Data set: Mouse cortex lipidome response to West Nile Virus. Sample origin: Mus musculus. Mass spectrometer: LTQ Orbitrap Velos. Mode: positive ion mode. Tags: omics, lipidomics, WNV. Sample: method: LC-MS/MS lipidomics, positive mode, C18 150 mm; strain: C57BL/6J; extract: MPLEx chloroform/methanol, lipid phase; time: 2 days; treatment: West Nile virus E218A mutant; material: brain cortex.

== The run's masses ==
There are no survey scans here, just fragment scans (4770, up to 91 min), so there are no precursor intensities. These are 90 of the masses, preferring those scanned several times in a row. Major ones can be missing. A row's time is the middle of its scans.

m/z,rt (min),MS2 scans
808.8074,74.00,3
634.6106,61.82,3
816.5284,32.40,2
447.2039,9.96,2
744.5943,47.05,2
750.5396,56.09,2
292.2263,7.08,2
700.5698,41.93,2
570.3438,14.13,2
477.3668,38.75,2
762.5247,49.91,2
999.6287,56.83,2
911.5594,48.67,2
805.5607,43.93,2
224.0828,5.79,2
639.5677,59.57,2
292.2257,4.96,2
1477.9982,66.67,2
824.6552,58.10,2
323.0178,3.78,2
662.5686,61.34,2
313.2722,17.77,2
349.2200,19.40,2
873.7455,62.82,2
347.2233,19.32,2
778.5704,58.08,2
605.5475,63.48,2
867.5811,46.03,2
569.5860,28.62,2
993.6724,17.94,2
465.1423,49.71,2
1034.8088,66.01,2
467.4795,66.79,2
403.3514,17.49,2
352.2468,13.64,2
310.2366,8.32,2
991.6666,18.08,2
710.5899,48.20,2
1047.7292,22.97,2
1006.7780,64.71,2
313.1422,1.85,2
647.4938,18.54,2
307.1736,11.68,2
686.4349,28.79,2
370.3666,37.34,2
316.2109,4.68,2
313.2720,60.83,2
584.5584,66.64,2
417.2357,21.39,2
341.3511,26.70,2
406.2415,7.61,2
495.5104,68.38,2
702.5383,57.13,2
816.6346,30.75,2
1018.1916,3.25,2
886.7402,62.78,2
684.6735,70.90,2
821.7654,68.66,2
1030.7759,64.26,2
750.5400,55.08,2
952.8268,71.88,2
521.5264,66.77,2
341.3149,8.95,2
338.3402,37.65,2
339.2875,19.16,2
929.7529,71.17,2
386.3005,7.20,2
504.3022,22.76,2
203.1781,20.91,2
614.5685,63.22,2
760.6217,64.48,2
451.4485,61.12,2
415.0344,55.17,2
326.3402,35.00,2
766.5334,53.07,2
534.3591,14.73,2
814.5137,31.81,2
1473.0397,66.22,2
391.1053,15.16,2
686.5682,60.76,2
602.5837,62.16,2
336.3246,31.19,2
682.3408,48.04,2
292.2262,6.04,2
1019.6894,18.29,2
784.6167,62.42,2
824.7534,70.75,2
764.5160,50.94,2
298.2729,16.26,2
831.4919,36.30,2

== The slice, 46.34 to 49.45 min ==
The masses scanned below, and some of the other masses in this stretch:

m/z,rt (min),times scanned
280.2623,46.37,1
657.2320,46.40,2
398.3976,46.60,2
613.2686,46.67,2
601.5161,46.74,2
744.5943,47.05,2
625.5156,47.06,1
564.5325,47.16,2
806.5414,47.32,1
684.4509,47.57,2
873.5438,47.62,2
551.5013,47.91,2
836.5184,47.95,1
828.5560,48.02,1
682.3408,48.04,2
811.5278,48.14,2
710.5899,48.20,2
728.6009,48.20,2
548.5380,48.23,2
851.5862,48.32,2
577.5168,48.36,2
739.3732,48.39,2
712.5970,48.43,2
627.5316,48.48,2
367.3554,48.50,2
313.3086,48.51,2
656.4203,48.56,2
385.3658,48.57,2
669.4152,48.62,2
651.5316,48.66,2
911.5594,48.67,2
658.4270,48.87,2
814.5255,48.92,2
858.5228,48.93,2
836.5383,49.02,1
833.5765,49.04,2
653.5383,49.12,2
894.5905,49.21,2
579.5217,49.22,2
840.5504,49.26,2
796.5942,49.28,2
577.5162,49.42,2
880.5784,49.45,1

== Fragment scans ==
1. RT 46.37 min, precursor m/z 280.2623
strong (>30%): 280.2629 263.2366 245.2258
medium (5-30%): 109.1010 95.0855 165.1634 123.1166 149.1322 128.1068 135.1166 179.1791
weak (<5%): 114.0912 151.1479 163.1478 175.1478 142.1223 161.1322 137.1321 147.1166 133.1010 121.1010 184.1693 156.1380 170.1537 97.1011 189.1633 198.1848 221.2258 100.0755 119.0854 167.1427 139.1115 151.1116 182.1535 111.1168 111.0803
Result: Fragments: 263.2366 C18H31O+, 245.2258 C18H29+. Composition C18H34NO+; not identified further. Likely class: Fatty Acyls.

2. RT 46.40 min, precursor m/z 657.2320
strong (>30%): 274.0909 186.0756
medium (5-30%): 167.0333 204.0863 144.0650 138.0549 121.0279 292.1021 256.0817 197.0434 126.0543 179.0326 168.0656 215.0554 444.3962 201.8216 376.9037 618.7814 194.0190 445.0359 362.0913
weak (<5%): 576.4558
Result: Peaks explained: 274.0909 C11H16NO7+, 186.0756 C8H12NO4+, 167.0333 C8H7O4+. Composition C25H41N2O18+; not identified further. Likely class: Organooxygen compounds.

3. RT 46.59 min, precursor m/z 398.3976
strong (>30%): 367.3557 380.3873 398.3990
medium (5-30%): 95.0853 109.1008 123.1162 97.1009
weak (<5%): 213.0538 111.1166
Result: Assigned ions: 380.3873 C25H50NO+, 367.3557 C24H47O2+, 95.0853 C7H11+. Likely formula C25H51NO2 ([M+H]+, ion C25H52NO2+). Likely class: Fatty Acyls.
Possible structures for C25H51NO2 [M+H]+ (probability): CCCCCCCCCCCCCCCCCCCCCC(=O)N(C)CCO (in silico), p=19% | other, p=81%

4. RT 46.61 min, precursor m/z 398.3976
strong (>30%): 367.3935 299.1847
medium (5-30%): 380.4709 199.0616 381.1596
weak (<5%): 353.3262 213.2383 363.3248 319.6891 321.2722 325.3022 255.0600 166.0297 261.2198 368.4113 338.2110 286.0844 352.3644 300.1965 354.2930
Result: Best ion formula, uncertain: C25H52NO2+.

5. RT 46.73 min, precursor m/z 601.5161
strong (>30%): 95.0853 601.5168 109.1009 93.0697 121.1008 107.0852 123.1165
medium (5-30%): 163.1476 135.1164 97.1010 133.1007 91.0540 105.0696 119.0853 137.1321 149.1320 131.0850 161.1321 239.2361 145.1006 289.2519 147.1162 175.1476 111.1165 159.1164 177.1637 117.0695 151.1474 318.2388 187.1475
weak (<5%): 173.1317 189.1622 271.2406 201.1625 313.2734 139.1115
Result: Likely formula C39H70O5 ([M+H-H2O]+, ion C39H69O4+). Likely class: Glycerolipids.

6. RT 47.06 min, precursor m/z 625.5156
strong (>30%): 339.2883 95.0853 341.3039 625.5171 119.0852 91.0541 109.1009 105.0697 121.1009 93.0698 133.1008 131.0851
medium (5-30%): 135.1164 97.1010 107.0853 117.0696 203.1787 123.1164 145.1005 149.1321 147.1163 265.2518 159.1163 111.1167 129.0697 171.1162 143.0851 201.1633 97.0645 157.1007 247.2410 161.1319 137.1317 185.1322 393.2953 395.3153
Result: Composition C41H69O4+; not identified further. Likely class: Glycerolipids.

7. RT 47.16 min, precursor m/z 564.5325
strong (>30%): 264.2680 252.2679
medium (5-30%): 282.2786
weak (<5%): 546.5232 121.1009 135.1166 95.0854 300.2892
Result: Assigned product ions: 282.2786 C18H36NO+, 264.2680 C18H34N+, 252.2679 C17H34N+. The fragments point to ceramide: Cer 18:1;O2/18:1, C36H69NO3, [M+H]+.

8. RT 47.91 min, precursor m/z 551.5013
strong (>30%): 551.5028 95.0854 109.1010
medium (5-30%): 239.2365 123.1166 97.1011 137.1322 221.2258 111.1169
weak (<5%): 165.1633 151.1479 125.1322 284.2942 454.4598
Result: Fragments: 239.2365 C16H31O+, 137.1322 C10H17+, 123.1166 C9H15+, 109.1010 C8H13+, 97.1011 C7H13+, 95.0854 C7H11+. Composition C35H67O4+; not identified further. Likely class: Glycerolipids.

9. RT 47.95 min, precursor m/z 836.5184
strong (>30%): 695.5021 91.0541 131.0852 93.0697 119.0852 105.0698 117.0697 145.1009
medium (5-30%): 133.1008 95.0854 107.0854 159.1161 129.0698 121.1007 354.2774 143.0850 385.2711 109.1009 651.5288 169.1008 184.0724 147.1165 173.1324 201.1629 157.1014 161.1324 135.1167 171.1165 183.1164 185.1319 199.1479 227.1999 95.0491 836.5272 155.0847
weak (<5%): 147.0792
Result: Assigned product ions: 131.0852 C10H11+, 91.0541 C7H7+. Composition C49H75NO8P+; not identified further. Likely class: Glycerophospholipids.

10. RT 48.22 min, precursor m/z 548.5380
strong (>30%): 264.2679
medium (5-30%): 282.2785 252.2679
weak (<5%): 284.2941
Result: Assigned product ions: 282.2785 C18H36NO+, 264.2679 C18H34N+. ceramide; Cer 18:1;O2/18:0; C36H71NO3; [M+H-H2O]+.

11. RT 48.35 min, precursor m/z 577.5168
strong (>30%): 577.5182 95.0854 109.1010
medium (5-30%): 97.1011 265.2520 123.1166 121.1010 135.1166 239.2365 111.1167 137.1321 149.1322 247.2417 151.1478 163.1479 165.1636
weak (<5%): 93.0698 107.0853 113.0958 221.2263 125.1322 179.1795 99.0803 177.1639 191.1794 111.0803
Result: Peaks explained: 265.2520 C18H33O+, 109.1010 C8H13+, 97.1011 C7H13+, 95.0854 C7H11+. Composition C37H69O4+; not identified further. Likely class: Glycerolipids.

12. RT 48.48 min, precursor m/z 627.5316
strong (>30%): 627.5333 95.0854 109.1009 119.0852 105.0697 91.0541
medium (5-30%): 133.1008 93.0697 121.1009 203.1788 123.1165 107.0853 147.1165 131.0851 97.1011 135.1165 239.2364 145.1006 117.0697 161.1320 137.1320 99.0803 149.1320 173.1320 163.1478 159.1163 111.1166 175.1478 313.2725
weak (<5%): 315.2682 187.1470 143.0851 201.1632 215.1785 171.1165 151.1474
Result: Fragment formulas: 119.0852 C9H11+, 109.1009 C8H13+, 95.0854 C7H11+. Likely formula C41H72O5 ([M+H-H2O]+, ion C41H71O4+). Likely class: Glycerolipids.

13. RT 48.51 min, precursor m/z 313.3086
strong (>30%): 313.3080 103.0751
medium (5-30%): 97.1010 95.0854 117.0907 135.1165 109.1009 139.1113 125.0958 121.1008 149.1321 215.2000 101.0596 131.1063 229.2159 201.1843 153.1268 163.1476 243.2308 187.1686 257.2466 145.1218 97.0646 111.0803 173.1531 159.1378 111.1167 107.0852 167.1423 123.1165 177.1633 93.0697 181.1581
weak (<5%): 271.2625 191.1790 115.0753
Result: Assigned ions: 103.0751 C5H11O2+, 97.1010 C7H13+. Composition C20H41O2+; not identified further. Likely class: Fatty Acyls.

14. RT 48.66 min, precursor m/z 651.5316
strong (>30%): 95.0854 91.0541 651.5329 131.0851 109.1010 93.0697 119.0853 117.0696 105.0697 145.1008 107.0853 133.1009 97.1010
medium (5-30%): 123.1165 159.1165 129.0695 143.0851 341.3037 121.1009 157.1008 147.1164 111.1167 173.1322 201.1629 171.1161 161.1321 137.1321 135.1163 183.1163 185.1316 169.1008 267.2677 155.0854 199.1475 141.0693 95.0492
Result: Peaks explained: 131.0851 C10H11+, 95.0854 C7H11+, 91.0541 C7H7+. Composition C43H71O4+; not identified further. Likely class: Glycerolipids.

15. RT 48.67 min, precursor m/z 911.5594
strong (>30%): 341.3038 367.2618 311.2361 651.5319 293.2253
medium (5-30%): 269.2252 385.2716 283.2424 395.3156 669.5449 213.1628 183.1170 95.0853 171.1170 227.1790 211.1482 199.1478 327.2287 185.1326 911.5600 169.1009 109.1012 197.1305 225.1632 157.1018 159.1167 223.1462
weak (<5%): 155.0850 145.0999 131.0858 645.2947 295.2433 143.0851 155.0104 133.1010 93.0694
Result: Peaks explained: 341.3038 C21H41O3+, 311.2361 C22H31O+. Likely formula C49H83O13P ([M+H]+, ion C49H84O13P+). Likely class: Glycerophospholipids.

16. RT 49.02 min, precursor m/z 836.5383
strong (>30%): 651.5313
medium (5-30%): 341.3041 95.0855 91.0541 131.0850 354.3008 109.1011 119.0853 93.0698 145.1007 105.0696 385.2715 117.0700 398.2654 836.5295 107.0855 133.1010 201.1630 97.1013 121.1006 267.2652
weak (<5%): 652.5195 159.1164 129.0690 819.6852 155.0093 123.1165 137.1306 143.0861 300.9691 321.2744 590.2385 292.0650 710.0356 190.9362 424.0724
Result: Fragments: 354.3008 C21H40NO3+, 341.3041 C21H41O3+, 131.0850 C10H11+, 109.1011 C8H13+, 95.0855 C7H11+, 91.0541 C7H7+. PS 40:6, C46H78NO10P, [M+H]+; phosphatidylserine by its class-specific fragments.

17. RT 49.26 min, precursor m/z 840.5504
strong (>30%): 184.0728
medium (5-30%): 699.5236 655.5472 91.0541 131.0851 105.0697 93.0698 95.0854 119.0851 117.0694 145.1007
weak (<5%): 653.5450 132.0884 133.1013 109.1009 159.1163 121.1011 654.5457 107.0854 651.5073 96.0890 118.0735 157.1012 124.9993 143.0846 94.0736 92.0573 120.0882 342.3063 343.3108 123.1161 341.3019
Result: Peaks explained: 184.0728 C5H15NO4P+, 131.0851 C10H11+, 105.0697 C8H9+, 91.0541 C7H7+. Composition C49H79NO8P+; not identified further. Likely class: Glycerophospholipids.

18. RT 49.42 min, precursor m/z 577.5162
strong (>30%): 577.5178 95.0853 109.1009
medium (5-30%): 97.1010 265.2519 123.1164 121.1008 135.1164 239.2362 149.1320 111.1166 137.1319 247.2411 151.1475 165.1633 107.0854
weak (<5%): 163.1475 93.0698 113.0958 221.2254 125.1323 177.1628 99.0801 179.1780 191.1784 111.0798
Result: Fragments: 265.2519 C18H33O+, 109.1009 C8H13+, 97.1010 C7H13+, 95.0853 C7H11+. Composition C37H69O4+; not identified further. Likely class: Glycerolipids.

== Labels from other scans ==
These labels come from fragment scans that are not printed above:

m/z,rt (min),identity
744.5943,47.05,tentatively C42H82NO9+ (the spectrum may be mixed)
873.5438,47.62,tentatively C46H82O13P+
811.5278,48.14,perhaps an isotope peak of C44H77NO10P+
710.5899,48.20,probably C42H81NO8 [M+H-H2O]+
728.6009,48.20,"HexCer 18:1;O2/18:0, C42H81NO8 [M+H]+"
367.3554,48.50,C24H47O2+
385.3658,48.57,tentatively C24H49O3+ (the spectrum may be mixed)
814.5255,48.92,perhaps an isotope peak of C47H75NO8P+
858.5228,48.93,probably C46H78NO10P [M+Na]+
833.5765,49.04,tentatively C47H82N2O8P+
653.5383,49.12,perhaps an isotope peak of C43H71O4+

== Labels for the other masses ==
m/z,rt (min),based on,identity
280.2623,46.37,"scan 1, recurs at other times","C18H34NO+ (perhaps background, or a peak's tail)"
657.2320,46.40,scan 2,C25H41N2O18+
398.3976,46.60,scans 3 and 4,probably C25H51NO2 [M+H]+
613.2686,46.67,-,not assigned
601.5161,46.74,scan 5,probably C39H70O5 [M+H-H2O]+
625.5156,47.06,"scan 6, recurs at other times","C41H69O4+ (perhaps background, or a peak's tail)"
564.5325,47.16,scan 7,"Cer 18:1;O2/18:1, C36H69NO3 [M+H]+"
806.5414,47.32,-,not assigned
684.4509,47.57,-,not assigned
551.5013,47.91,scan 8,C35H67O4+
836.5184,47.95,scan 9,C49H75NO8P+
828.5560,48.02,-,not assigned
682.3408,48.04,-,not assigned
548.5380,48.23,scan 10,"Cer 18:1;O2/18:0, C36H71NO3 [M+H-H2O]+"
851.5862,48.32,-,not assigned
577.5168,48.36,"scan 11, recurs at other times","C37H69O4+ (perhaps background, or a peak's tail)"
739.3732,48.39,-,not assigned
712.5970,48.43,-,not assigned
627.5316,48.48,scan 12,probably C41H72O5 [M+H-H2O]+
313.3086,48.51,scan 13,C20H41O2+
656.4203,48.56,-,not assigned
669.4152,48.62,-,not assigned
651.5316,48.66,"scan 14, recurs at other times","C43H71O4+ (perhaps background, or a peak's tail)"
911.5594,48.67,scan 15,probably C49H83O13P [M+H]+
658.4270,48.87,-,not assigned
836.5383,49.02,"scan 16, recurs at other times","PS 40:6, C46H78NO10P [M+H]+ (perhaps background, or a peak's tail)"
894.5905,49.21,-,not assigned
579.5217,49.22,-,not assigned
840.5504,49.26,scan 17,C49H79NO8P+
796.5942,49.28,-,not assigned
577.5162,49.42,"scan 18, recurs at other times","C37H69O4+ (perhaps background, or a peak's tail)"
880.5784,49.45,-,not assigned